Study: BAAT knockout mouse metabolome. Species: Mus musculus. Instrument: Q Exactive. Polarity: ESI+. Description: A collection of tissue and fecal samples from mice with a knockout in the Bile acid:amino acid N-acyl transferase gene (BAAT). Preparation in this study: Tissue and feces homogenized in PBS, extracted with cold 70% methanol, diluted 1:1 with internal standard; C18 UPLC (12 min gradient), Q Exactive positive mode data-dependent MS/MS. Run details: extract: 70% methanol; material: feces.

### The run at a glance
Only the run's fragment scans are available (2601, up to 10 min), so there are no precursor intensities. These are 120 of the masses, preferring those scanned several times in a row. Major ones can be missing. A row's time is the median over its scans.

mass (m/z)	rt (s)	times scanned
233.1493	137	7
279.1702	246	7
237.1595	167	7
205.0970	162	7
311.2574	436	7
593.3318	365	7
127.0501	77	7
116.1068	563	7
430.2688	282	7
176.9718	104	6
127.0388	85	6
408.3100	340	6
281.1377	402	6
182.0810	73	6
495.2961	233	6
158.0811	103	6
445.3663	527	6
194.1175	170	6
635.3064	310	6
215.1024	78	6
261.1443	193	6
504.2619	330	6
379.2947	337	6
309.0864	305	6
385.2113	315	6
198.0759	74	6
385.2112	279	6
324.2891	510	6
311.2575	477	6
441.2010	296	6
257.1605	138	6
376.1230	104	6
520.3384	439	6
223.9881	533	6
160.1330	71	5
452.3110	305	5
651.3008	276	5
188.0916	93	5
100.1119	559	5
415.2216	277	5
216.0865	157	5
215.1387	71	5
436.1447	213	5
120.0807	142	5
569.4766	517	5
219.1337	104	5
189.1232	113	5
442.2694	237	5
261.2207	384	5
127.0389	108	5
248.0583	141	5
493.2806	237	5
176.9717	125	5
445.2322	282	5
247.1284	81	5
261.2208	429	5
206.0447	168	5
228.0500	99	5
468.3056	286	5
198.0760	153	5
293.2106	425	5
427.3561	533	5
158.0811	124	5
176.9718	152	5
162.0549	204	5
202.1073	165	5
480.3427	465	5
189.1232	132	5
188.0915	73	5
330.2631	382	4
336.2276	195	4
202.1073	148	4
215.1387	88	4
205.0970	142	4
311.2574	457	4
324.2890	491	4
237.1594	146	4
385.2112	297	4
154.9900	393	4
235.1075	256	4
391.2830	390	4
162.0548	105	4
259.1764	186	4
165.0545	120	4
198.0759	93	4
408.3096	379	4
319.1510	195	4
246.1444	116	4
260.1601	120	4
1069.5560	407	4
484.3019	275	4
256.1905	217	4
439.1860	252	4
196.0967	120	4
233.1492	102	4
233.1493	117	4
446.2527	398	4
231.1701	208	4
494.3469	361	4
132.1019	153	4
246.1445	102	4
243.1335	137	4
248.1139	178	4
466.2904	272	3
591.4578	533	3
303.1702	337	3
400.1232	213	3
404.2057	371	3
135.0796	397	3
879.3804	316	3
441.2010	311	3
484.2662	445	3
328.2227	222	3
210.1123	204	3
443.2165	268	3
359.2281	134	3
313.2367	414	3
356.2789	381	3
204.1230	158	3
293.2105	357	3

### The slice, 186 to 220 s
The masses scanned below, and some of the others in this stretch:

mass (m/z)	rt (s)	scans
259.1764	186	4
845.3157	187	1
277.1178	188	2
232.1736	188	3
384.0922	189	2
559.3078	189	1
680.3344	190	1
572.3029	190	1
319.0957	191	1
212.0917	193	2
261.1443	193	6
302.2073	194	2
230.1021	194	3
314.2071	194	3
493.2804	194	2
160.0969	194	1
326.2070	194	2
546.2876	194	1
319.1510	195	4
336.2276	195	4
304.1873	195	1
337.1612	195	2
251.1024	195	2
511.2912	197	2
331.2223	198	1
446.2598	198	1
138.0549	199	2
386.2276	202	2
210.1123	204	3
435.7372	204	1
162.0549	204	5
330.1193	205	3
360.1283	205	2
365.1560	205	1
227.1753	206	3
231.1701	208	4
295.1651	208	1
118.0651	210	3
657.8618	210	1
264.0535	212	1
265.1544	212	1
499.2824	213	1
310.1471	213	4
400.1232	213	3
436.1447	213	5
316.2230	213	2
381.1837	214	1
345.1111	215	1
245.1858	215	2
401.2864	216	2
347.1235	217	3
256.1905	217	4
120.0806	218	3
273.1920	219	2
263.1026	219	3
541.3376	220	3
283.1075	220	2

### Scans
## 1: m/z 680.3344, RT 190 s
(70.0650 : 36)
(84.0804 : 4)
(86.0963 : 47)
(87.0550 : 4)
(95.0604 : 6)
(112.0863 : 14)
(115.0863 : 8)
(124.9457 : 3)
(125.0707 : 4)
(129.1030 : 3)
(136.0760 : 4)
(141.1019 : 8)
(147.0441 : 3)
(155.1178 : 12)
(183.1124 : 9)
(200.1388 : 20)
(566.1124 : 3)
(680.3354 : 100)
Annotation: C29H46N9O10+; most likely C29H45N9O10 as [M+H]+. No structure assigned. Class: Polypeptides.
Structure candidates for C29H45N9O10 [M+H]+, most likely first: CC(C)CC(NC(=O)C(N)CC(N)=O)C(=O)NC(CCCNC(=N)N)C(=O)NC(CC(=O)O)C(=O)NC(Cc1ccc(O)cc1)C(=O)O (in silico) 0.11; CC(C)CC(NC(=O)C(N)CC(N)=O)C(=O)NC(CC(=O)O)C(=O)NC(CCCNC(=N)N)C(=O)NC(Cc1ccc(O)cc1)C(=O)O (in silico) 0.03; none of these 0.86
Fragment ions: m/z 680.3354 precursor; m/z 200.1388 C9H18N3O2+; m/z 183.1124 C9H15N2O2+; m/z 155.1178 C8H15N2O+; m/z 147.0441 C9H7O2+; m/z 141.1019 C7H13N2O+; m/z 136.0760 C8H10NO+; m/z 129.1030 C6H13N2O+; m/z 125.0707 C6H9N2O+; m/z 115.0863 C5H11N2O+; m/z 112.0863 C5H10N3+; m/z 95.0604 C5H7N2+; m/z 87.0550 C3H7N2O+; m/z 86.0963 C5H12N+; m/z 84.0804 C5H10N+; m/z 70.0650 C4H8N+

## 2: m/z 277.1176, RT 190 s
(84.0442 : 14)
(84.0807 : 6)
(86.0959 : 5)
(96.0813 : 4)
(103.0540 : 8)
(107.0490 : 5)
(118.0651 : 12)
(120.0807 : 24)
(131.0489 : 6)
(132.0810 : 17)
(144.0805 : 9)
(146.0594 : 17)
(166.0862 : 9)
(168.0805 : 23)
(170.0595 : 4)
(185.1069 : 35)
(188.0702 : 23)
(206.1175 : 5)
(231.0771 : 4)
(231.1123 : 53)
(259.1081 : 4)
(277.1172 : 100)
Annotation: C14H17N2O4+; most likely C14H16N2O4 as [M+H]+. No structure assigned. Class: Carboxylic acids and derivatives.
Structure candidates for C14H16N2O4 [M+H]+, most likely first: N#CCCC(NC(Cc1ccccc1)C(=O)O)C(=O)O (in silico) 0.09; 2-(1-carboxyethylamino)-3-(1H-indol-3-yl)propanoic acid, CC(NC(Cc1c[nH]c2ccccc12)C(=O)O)C(=O)O 0.04; none of these 0.87
Fragment ions: m/z 277.1172 precursor; m/z 259.1081 C14H15N2O3+ (H2O lost); m/z 231.1123 C13H15N2O2+ (CH2O2 lost); m/z 206.1175 C12H16NO2+ (C2HNO2 lost); m/z 188.0702 C11H10NO2+ (C3H7NO2 lost); m/z 185.1069 C12H13N2+ (C2H4O4 lost); m/z 170.0595 C11H8NO+ (C3H9NO3 lost); m/z 168.0805 C12H10N+ (C2H7NO4 lost); m/z 166.0862 C9H12NO2+ (C5H5NO2 lost); m/z 146.0594 C9H8NO+ (C5H9NO3 lost); m/z 144.0805 C10H10N+ (C4H7NO4 lost); m/z 132.0810 C9H10N+ (C5H7NO4 lost); m/z 131.0489 C9H7O+ (C5H10N2O3 lost); m/z 120.0807 C8H10N+ (C6H7NO4 lost); m/z 118.0651 C8H8N+ (C6H9NO4 lost); m/z 107.0490 C7H7O+ (C7H10N2O3 lost); m/z 103.0540 C8H7+ (C6H10N2O4 lost); m/z 96.0813 C6H10N+ (C8H7NO4 lost); m/z 86.0959 C5H12N+ (C9H5NO4 lost); m/z 84.0807 C5H10N+ (C9H7NO4 lost); m/z 84.0442 C4H6NO+ (C10H11NO3 lost)

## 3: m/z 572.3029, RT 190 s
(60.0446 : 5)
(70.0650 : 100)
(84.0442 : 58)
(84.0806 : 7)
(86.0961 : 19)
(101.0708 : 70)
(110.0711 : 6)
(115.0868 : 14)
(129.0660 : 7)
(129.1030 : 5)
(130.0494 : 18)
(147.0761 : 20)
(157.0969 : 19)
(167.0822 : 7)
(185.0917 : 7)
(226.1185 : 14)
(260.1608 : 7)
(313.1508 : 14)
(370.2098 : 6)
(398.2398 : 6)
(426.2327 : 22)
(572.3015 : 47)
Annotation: C24H42N7O9+; most likely C24H41N7O9 as [M+H]+. No structure assigned. Class: Polypeptides.
Fragment ions: m/z 572.3015 precursor; m/z 426.2327 C19H32N5O6+ (C5H10N2O3 lost); m/z 398.2398 C18H32N5O5+ (C6H10N2O4 lost); m/z 313.1508 C13H21N4O5+; m/z 226.1185 C10H16N3O3+; m/z 185.0917 C8H13N2O3+; m/z 167.0822 C8H11N2O2+; m/z 157.0969 C7H13N2O2+; m/z 147.0761 C5H11N2O3+; m/z 130.0494 C5H8NO3+; m/z 129.1030 C6H13N2O+; m/z 129.0660 C5H9N2O2+; m/z 115.0868 C5H11N2O+; m/z 110.0711 C5H8N3+; m/z 101.0708 C4H9N2O+; m/z 86.0961 C5H12N+; m/z 84.0806 C5H10N+; m/z 84.0442 C4H6NO+; m/z 70.0650 C4H8N+; m/z 60.0446 C2H6NO+

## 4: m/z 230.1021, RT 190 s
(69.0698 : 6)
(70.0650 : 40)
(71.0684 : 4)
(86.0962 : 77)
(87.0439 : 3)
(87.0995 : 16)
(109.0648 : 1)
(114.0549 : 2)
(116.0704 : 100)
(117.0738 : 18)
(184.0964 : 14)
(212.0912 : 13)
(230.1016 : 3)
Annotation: C10H16NO5+; most likely C10H15NO5 as [M+H]+. No structure assigned. Class: Carboxylic acids and derivatives.
Structure candidates for C10H15NO5 [M+H]+, most likely first: 1-(4-carboxybutanoyl)pyrrolidine-2-carboxylic acid, O=C(O)CCCC(=O)N1CCCC1C(=O)O 0.16; CC(CC(=O)O)C(=O)N1CCCC1C(=O)O 0.16; 1-[(3R)-3-carboxybutanoyl]pyrrolidine-2-carboxylic acid, CC(CC(=O)N1CCCC1C(=O)O)C(=O)O 0.16; none of these 0.52
Fragment ions: m/z 230.1016 precursor; m/z 212.0912 C10H14NO4+ (H2O lost); m/z 184.0964 C9H14NO3+ (CH2O2 lost); m/z 116.0704 C5H10NO2+ (C5H6O3 lost); m/z 86.0962 C5H12N+ (C5H4O5 lost); m/z 70.0650 C4H8N+ (C6H8O5 lost); m/z 69.0698 C5H9+ (C5H7NO5 lost)

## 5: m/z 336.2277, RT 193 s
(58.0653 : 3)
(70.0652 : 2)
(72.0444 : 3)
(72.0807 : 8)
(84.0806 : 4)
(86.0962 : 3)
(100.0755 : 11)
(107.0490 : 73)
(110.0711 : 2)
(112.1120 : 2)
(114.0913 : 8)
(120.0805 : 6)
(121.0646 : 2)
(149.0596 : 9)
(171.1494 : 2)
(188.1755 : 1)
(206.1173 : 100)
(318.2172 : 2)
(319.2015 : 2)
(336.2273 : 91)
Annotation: C18H30N3O3+; most likely C18H29N3O3 as [M+H]+. No structure assigned. Class: Phenols.
Structure candidates for C18H29N3O3 [M+H]+, most likely first: CC(=O)NCCCCNCCCNC(=O)CCc1ccc(O)cc1 (in silico) 0.20; CC(=O)NCCCNCCCCNC(=O)CCc1ccc(O)cc1 (in silico) 0.03; none of these 0.77
Fragment ions: m/z 336.2273 precursor; m/z 206.1173 C12H16NO2+ (C6H14N2O lost); m/z 149.0596 C9H9O2+ (C9H21N3O lost); m/z 120.0805 C8H10N+; m/z 114.0913 C6H12NO+; m/z 107.0490 C7H7O+; m/z 100.0755 C5H10NO+; m/z 72.0807 C4H10N+

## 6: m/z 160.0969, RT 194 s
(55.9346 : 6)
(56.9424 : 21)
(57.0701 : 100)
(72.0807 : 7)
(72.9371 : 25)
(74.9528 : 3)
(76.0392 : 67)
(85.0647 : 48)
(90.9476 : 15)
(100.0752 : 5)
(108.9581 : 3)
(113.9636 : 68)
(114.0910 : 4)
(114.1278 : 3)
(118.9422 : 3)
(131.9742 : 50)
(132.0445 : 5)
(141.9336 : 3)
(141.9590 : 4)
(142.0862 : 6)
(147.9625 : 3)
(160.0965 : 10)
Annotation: C7H14NO3+; most likely C7H13NO3 as [M+H]+. No structure assigned.
Structure candidates for C7H13NO3 [M+H]+, most likely first: Isovalerylglycine, CC(C)CC(=O)NCC(=O)O 0.09; Gly-C5:0, CCCCC(=O)NCC(=O)O 0.07; 2-methylbutyrylglycine, CCC(C)C(=O)NCC(=O)O 0.06; none of these 0.78
Fragment ions: m/z 160.0965 precursor; m/z 142.0862 C7H12NO2+ (H2O lost); m/z 114.0910 C6H12NO+ (CH2O2 lost); m/z 100.0752 C5H10NO+ (C2H4O2 lost); m/z 85.0647 C5H9O+ (C2H5NO2 lost); m/z 76.0392 C2H6NO2+ (C5H8O lost); m/z 72.0807 C4H10N+ (C3H4O3 lost); m/z 57.0701 C4H9+ (C3H5NO3 lost)

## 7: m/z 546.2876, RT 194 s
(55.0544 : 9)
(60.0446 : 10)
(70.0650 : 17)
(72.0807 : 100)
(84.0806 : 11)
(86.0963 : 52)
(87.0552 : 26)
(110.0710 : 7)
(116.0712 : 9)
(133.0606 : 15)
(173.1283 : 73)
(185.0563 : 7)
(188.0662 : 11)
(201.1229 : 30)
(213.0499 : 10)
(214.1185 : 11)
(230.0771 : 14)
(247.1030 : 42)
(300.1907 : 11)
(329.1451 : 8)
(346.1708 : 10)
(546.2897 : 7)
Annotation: C22H40N7O9+; most likely C22H39N7O9 as [M+H]+. No structure assigned.
Fragment ions: m/z 546.2897 precursor; m/z 346.1708 C13H24N5O6+; m/z 329.1451 C13H21N4O6+; m/z 300.1907 C14H26N3O4+; m/z 247.1030 C8H15N4O5+; m/z 214.1185 C9H16N3O3+; m/z 213.0499 C8H9N2O5+; m/z 201.1229 C9H17N2O3+; m/z 188.0662 C6H10N3O4+; m/z 173.1283 C8H17N2O2+; m/z 133.0606 C4H9N2O3+; m/z 116.0712 C5H10NO2+; m/z 110.0710 C5H8N3+; m/z 87.0552 C3H7N2O+; m/z 86.0963 C5H12N+; m/z 84.0806 C5H10N+; m/z 72.0807 C4H10N+; m/z 70.0650 C4H8N+; m/z 60.0446 C2H6NO+; m/z 55.0544 C4H7+

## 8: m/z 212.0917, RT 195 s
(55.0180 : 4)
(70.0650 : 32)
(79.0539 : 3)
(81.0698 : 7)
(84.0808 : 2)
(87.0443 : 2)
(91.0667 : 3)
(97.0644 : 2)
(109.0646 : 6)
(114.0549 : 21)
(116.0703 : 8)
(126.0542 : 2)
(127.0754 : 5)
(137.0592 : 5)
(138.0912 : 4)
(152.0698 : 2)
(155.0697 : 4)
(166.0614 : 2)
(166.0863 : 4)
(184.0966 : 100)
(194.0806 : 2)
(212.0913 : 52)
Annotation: Composition C10H14NO4+; not identified further.
Fragment ions: m/z 212.0913 precursor; m/z 184.0966 C9H14NO3+ (CO lost); m/z 155.0697 C8H11O3+ (C2H3NO lost); m/z 137.0592 C8H9O2+ (C2H5NO2 lost); m/z 127.0754 C7H11O2+ (C3H3NO2 lost); m/z 116.0703 C5H10NO2+ (C5H4O2 lost); m/z 114.0549 C5H8NO2+ (C5H6O2 lost); m/z 109.0646 C7H9O+ (C3H5NO3 lost); m/z 81.0698 C6H9+ (C4H5NO4 lost); m/z 70.0650 C4H8N+ (C6H6O4 lost)

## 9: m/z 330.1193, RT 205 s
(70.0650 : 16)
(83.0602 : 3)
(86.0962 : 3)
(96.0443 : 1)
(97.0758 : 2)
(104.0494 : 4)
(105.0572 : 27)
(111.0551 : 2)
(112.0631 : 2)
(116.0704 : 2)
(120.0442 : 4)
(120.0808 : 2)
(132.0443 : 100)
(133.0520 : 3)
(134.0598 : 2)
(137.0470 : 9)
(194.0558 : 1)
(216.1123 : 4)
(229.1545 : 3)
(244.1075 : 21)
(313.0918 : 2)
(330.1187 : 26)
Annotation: Best ion formula, uncertain: C15H16N5O4+.
Fragment ions: m/z 330.1187 precursor; m/z 244.1075 C13H14N3O2+ (C2H2N2O2 lost); m/z 132.0443 C8H6NO+ (C7H10N4O3 lost); m/z 120.0442 C7H6NO+; m/z 105.0572 C7H7N+•; m/z 70.0650 C4H8N+

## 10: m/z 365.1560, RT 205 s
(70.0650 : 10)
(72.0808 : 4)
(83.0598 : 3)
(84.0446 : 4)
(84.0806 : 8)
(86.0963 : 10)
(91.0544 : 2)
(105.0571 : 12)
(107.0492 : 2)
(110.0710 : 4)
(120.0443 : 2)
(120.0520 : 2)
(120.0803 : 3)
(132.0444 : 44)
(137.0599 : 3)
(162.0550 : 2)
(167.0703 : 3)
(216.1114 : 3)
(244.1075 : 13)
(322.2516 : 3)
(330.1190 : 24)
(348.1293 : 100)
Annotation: Composition C15H21N6O5+; not identified further.
Fragment ions: m/z 348.1293 C15H18N5O5+ (NH3 lost); m/z 330.1190 C15H16N5O4+ (H2O + NH3 lost); m/z 244.1075 C13H14N3O2+ (C2H7N3O3 lost); m/z 132.0444 C8H6NO+; m/z 105.0571 C7H7N+•; m/z 86.0963 C5H12N+; m/z 84.0806 C5H10N+; m/z 84.0446 C4H6NO+; m/z 70.0650 C4H8N+

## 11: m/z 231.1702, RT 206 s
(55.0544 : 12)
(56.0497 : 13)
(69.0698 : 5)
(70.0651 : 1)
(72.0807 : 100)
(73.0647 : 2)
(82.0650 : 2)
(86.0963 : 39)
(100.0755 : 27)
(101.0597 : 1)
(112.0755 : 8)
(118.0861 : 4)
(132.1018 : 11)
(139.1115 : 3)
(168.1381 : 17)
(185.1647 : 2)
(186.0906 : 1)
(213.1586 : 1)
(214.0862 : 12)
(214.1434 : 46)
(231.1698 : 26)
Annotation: C11H23N2O3+; most likely C11H22N2O3 as [M+H]+. No structure assigned. Class: Carboxylic acids and derivatives.
Structure candidates for C11H22N2O3 [M+H]+, most likely first: Valylleucine, CC(C)CC(NC(=O)C(N)C(C)C)C(=O)O 0.15; ValylIsoleucine, CCC(C)C(NC(=O)C(N)C(C)C)C(=O)O 0.09; none of these 0.76
Fragment ions: m/z 231.1698 precursor; m/z 214.1434 C11H20NO3+ (NH3 lost); m/z 168.1381 C10H18NO+ (CH5NO2 lost); m/z 132.1018 C6H14NO2+ (C5H9NO lost); m/z 118.0861 C5H12NO2+ (C6H11NO lost); m/z 112.0755 C6H10NO+ (C5H13NO2 lost); m/z 100.0755 C5H10NO+ (C6H13NO2 lost); m/z 86.0963 C5H12N+ (C6H11NO3 lost); m/z 72.0807 C4H10N+ (C7H13NO3 lost); m/z 69.0698 C5H9+ (C6H14N2O3 lost); m/z 56.0497 C3H6N+ (C8H17NO3 lost); m/z 55.0544 C4H7+ (C7H16N2O3 lost)

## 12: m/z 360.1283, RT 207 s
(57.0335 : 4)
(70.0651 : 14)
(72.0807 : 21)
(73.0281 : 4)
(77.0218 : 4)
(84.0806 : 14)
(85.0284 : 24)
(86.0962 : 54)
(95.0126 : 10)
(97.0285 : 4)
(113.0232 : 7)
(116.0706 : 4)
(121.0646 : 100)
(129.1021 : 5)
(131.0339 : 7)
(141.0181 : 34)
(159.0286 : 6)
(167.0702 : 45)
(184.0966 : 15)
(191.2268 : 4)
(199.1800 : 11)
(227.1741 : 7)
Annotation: Composition C15H22NO9+; not identified further.
Fragment ions: m/z 184.0966 C9H14NO3+ (C6H8O6 lost); m/z 167.0702 C9H11O3+ (C6H11NO6 lost); m/z 159.0286 C6H7O5+; m/z 141.0181 C6H5O4+; m/z 131.0339 C5H7O4+; m/z 121.0646 C8H9O+; m/z 113.0232 C5H5O3+; m/z 97.0285 C5H5O2+; m/z 95.0126 C5H3O2+; m/z 85.0284 C4H5O2+; m/z 73.0281 C3H5O2+; m/z 57.0335 C3H5O+

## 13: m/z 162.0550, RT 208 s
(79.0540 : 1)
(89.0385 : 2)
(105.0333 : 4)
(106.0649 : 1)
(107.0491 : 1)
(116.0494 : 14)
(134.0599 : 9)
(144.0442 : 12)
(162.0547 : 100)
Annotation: Composition C9H8NO2+; not identified further.
Fragment ions: m/z 162.0547 precursor; m/z 144.0442 C9H6NO+ (H2O lost); m/z 134.0599 C8H8NO+ (CO lost); m/z 116.0494 C8H6N+ (CH2O2 lost); m/z 107.0491 C7H7O+ (C2HNO lost); m/z 106.0649 C7H8N+ (C2O2 lost); m/z 105.0333 C7H5O+ (C2H3NO lost); m/z 89.0385 C7H5+ (C2H3NO2 lost); m/z 79.0540 C6H7+ (C3HNO2 lost)

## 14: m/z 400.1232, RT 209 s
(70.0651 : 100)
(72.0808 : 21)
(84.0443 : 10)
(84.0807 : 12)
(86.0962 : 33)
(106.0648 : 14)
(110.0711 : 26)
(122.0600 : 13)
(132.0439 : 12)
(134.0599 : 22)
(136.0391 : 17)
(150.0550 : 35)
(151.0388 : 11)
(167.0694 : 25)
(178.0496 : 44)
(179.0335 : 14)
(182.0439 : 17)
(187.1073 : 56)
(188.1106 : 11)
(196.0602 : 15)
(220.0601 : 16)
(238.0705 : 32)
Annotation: Composition C17H22NO10+; not identified further.
Fragment ions: m/z 238.0705 C11H12NO5+ (C6H10O5 lost); m/z 220.0601 C11H10NO4+ (C6H12O6 lost); m/z 196.0602 C9H10NO4+; m/z 182.0439 C8H8NO4+; m/z 179.0335 C9H7O4+; m/z 178.0496 C9H8NO3+; m/z 167.0694 C9H11O3+; m/z 151.0388 C8H7O3+; m/z 150.0550 C8H8NO2+; m/z 136.0391 C7H6NO2+; m/z 134.0599 C8H8NO+; m/z 132.0439 C8H6NO+; m/z 122.0600 C7H8NO+; m/z 106.0648 C7H8N+; m/z 86.0962 C5H12N+; m/z 84.0807 C5H10N+; m/z 84.0443 C4H6NO+; m/z 72.0808 C4H10N+; m/z 70.0651 C4H8N+

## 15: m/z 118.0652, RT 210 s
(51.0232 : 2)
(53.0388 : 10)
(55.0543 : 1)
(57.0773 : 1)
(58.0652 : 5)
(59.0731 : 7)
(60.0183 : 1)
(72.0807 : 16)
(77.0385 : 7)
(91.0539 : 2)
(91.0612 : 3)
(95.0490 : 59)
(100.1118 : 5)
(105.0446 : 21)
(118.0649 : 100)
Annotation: Composition C8H8N+; not identified further.

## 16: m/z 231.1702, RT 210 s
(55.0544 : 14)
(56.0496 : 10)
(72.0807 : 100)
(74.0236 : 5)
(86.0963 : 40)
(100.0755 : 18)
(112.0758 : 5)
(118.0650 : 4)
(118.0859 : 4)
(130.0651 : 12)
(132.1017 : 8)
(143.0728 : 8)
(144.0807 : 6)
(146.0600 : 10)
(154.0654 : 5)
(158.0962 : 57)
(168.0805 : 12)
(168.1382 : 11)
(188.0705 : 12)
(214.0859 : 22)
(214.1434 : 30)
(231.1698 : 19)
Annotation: C11H23N2O3+; most likely C11H22N2O3 as [M+H]+. No structure assigned. Class: Carboxylic acids and derivatives.
Structure candidates for C11H22N2O3 [M+H]+, most likely first: Valylleucine, CC(C)CC(NC(=O)C(N)C(C)C)C(=O)O 0.20; ValylIsoleucine, CCC(C)C(NC(=O)C(N)C(C)C)C(=O)O 0.08; 2-(5-aminopentanoylamino)-4-methylpentanoic acid, CC(C)CC(NC(=O)CCCCN)C(=O)O 0.05; none of these 0.67
Fragment ions: m/z 231.1698 precursor; m/z 214.1434 C11H20NO3+ (NH3 lost); m/z 168.1382 C10H18NO+ (CH5NO2 lost); m/z 132.1017 C6H14NO2+ (C5H9NO lost); m/z 118.0859 C5H12NO2+ (C6H11NO lost); m/z 112.0758 C6H10NO+ (C5H13NO2 lost); m/z 100.0755 C5H10NO+ (C6H13NO2 lost); m/z 86.0963 C5H12N+ (C6H11NO3 lost); m/z 74.0236 C2H4NO2+ (C9H19NO lost); m/z 72.0807 C4H10N+ (C7H13NO3 lost); m/z 56.0496 C3H6N+ (C8H17NO3 lost); m/z 55.0544 C4H7+ (C7H16N2O3 lost)

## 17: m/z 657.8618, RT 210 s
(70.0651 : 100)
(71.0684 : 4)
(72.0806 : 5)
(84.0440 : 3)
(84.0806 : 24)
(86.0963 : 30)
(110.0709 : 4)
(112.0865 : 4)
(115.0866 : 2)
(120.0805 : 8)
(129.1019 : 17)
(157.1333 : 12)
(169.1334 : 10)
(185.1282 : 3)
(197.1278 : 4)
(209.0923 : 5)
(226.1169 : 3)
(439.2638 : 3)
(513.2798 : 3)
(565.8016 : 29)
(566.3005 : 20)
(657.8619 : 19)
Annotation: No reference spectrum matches. No formula scored well. By mass alone: 169.1334 C9H17N2O+, 157.1333 C8H17N2O+, 129.1019 C6H13N2O+, 120.0805 C8H10N+, 86.0963 C5H12N+, 84.0806 C5H10N+, 70.0651 C4H8N+. Often a marker: 86.0963 (leucine or isoleucine immonium), 84.0806 (lysine or pipecolate immonium), 70.0651 (proline immonium); isomers are possible.

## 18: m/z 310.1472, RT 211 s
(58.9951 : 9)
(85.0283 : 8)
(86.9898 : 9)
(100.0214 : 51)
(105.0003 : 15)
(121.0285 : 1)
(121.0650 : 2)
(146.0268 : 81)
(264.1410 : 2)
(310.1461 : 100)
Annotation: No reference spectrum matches. Candidate ion formulas, none certain: C16H24NO3S+ 0.88. The first would be C16H23NO3S as [M+H]+. Assuming C16H24NO3S+: assigned ions: 146.0268 C5H8NO2S+, 105.0003 C3H5O2S+, 100.0214 C4H6NS+, 86.9898 C3H3OS+, 85.0283 C4H5O2+, 58.9951 C2H3S+.

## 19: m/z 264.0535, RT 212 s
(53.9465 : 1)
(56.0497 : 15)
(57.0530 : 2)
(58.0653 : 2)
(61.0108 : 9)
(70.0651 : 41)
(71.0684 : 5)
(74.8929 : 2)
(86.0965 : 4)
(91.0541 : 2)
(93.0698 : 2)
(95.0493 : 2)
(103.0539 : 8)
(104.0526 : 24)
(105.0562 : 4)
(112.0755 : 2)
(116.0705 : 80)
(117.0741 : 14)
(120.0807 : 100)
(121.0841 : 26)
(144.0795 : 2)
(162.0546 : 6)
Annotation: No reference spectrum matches. Candidate ion formulas, none certain: C9H14NO6S+ 0.61. The first would be C9H13NO6S as [M+H]+. Assuming C9H14NO6S+: assigned ions: 162.0546 C9H8NO2+, 120.0807 C8H10N+, 116.0705 C5H10NO2+, 104.0526 C4H10NS+, 103.0539 C8H7+, 70.0651 C4H8N+, 61.0108 C2H5S+, 56.0497 C3H6N+.

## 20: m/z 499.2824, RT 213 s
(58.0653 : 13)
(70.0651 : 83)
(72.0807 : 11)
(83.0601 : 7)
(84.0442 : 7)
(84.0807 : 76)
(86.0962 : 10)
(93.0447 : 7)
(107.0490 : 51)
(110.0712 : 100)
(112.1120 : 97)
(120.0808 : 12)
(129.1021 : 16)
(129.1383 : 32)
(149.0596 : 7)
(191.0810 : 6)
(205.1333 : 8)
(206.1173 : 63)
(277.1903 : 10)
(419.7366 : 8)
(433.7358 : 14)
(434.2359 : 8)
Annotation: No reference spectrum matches. No formula scored well. By mass alone: 129.1383 C7H17N2+, 129.1021 C6H13N2O+, 120.0808 C8H10N+, 112.1120 C7H14N+, 110.0712 C5H8N3+, 107.0490 C7H7O+, 93.0447 C5H5N2+, 86.0962 C5H12N+, 84.0807 C5H10N+, 84.0442 C4H6NO+, 83.0601 C4H7N2+, 72.0807 C4H10N+, 70.0651 C4H8N+, 58.0653 C3H8N+. Often a marker: 110.0712 (histidine immonium), 84.0807 (lysine or pipecolate immonium), 70.0651 (proline immonium); isomers are possible.

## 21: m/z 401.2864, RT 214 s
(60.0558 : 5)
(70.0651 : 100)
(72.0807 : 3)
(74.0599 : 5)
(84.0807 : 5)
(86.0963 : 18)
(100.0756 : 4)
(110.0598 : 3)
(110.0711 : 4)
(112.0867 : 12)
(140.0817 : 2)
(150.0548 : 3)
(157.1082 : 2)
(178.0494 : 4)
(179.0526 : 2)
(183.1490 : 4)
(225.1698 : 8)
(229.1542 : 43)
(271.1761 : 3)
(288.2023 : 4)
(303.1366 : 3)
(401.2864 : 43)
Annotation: C18H37N6O4+; most likely C18H36N6O4 as [M+H]+. No structure assigned.
Structure candidates for C18H36N6O4 [M+H]+, most likely first: Arg-Ile-Ile, CCC(C)C(NC(=O)C(NC(=O)C(N)CCCN=C(N)N)C(C)CC)C(=O)O 0.08; Arg-Leu-Ile, CCC(C)C(NC(=O)C(CC(C)C)NC(=O)C(N)CCCN=C(N)N)C(=O)O 0.03; none of these 0.89
Fragment ions: m/z 401.2864 precursor; m/z 288.2023 C12H26N5O3+ (C6H11NO lost); m/z 229.1542 C11H21N2O3+ (C7H16N4O lost); m/z 225.1698 C11H21N4O+ (C7H16N2O3 lost); m/z 183.1490 C10H19N2O+; m/z 178.0494 C9H8NO3+; m/z 112.0867 C5H10N3+; m/z 110.0711 C5H8N3+; m/z 100.0756 C5H10NO+; m/z 86.0963 C5H12N+; m/z 84.0807 C5H10N+; m/z 74.0599 C3H8NO+; m/z 70.0651 C4H8N+

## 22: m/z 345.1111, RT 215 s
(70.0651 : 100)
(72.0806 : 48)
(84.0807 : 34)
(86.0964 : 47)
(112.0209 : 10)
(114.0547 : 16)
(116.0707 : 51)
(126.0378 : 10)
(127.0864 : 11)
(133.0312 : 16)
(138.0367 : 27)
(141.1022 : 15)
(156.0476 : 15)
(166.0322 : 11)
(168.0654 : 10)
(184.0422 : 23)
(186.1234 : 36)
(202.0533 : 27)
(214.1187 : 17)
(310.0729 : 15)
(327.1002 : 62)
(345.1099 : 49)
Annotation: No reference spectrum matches. Candidate ion formulas, none certain: C14H21N2O6S+ 0.86. The first would be C14H20N2O6S as [M+H]+. Assuming C14H21N2O6S+: fragment formulas: 327.1002 C14H19N2O5S+, 310.0729 C14H16NO5S+, 202.0533 C8H12NO3S+, 184.0422 C8H10NO2S+, 168.0654 C8H10NO3+, 166.0322 C8H8NOS+, 156.0476 C7H10NOS+, 141.1022 C7H13N2O+, 138.0367 C7H8NS+, 133.0312 C5H9O2S+, 127.0864 C6H11N2O+, 126.0378 C6H8NS+, 116.0707 C5H10NO2+, 114.0547 C5H8NO2+, 112.0209 C5H6NS+, 86.0964 C5H12N+, 84.0807 C5H10N+, 72.0806 C4H10N+, 70.0651 C4H8N+. Mass differences fit H2O to 327.1002.

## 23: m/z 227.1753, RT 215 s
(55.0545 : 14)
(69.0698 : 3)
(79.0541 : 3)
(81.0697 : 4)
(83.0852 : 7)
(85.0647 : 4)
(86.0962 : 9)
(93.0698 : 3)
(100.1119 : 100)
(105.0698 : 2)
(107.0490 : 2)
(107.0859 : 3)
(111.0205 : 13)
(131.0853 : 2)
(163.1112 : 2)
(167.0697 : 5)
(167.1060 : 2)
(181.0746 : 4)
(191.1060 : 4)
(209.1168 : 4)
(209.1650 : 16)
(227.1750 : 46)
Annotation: C12H23N2O2+; most likely C12H22N2O2 as [M+H]+. No structure assigned.
Structure candidates for C12H22N2O2 [M+H]+, most likely first: 1,8-diazacyclotetradecane-2,7-dione, O=C1CCCCC(=O)NCCCCCCN1 0.43; none of these 0.57
Fragment ions: m/z 227.1750 precursor; m/z 209.1650 C12H21N2O+ (H2O lost); m/z 100.1119 C6H14N+ (C6H9NO2 lost); m/z 86.0962 C5H12N+ (C7H11NO2 lost); m/z 85.0647 C5H9O+ (C7H14N2O lost); m/z 83.0852 C6H11+ (C6H12N2O2 lost); m/z 55.0545 C4H7+ (C8H16N2O2 lost)

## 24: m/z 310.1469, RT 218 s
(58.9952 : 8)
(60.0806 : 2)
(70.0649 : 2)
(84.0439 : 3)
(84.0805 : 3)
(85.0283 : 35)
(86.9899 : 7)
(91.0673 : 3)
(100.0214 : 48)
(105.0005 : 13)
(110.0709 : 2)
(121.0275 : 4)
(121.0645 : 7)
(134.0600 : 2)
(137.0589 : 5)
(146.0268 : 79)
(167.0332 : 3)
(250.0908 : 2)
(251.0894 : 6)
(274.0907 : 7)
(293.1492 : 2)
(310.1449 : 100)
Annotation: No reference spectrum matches. Candidate ion formulas, none certain: C16H24NO3S+ 0.75. The first would be C16H23NO3S as [M+H]+. Assuming C16H24NO3S+: fragments: 146.0268 C5H8NO2S+, 137.0589 C8H9O2+, 121.0645 C8H9O+, 121.0275 C7H5O2+, 105.0005 C3H5O2S+, 100.0214 C4H6NS+, 86.9899 C3H3OS+, 85.0283 C4H5O2+, 58.9952 C2H3S+.

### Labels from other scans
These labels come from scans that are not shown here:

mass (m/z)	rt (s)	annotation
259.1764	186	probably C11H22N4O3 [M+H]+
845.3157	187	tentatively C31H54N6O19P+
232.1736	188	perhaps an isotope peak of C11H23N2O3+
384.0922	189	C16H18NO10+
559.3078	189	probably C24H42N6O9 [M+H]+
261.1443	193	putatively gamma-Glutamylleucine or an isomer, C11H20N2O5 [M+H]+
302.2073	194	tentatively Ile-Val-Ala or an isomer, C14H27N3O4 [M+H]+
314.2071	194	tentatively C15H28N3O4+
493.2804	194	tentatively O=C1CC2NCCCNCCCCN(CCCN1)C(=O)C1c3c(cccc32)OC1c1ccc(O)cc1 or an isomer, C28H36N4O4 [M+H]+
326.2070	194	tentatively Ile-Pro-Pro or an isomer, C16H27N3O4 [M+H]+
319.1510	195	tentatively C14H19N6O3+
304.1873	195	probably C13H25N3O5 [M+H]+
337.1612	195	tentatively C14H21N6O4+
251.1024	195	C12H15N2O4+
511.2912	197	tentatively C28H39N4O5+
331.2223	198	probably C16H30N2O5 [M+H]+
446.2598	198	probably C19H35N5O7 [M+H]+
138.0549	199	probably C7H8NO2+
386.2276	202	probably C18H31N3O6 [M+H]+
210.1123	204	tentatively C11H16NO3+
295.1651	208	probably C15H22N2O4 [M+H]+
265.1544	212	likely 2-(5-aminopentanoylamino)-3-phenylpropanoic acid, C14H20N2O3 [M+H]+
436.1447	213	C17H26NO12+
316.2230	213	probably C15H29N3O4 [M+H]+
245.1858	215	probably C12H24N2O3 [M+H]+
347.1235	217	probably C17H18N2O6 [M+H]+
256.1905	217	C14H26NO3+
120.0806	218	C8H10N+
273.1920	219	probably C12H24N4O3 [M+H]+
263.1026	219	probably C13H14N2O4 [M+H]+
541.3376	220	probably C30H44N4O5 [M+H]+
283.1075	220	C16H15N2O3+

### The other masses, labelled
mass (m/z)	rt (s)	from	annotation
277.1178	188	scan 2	probably C14H16N2O4 [M+H]+
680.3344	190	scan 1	probably C29H45N9O10 [M+H]+
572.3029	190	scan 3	probably C24H41N7O9 [M+H]+
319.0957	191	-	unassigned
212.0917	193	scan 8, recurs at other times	C10H14NO4+ (perhaps background, or a peak's tail)
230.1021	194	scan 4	probably C10H15NO5 [M+H]+
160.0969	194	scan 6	probably C7H13NO3 [M+H]+
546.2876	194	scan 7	probably C22H39N7O9 [M+H]+
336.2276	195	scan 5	probably C18H29N3O3 [M+H]+
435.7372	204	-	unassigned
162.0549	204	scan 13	C9H8NO2+
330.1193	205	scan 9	tentatively C15H16N5O4+
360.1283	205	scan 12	C15H22NO9+
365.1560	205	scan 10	C15H21N6O5+
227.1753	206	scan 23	probably C12H22N2O2 [M+H]+
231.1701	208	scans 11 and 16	probably C11H22N2O3 [M+H]+
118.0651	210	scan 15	probably C8H8N+
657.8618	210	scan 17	unassigned
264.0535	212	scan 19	unassigned
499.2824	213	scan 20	unassigned
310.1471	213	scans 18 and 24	unassigned
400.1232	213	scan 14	C17H22NO10+
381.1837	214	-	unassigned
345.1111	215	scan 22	unassigned
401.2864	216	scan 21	probably C18H36N6O4 [M+H]+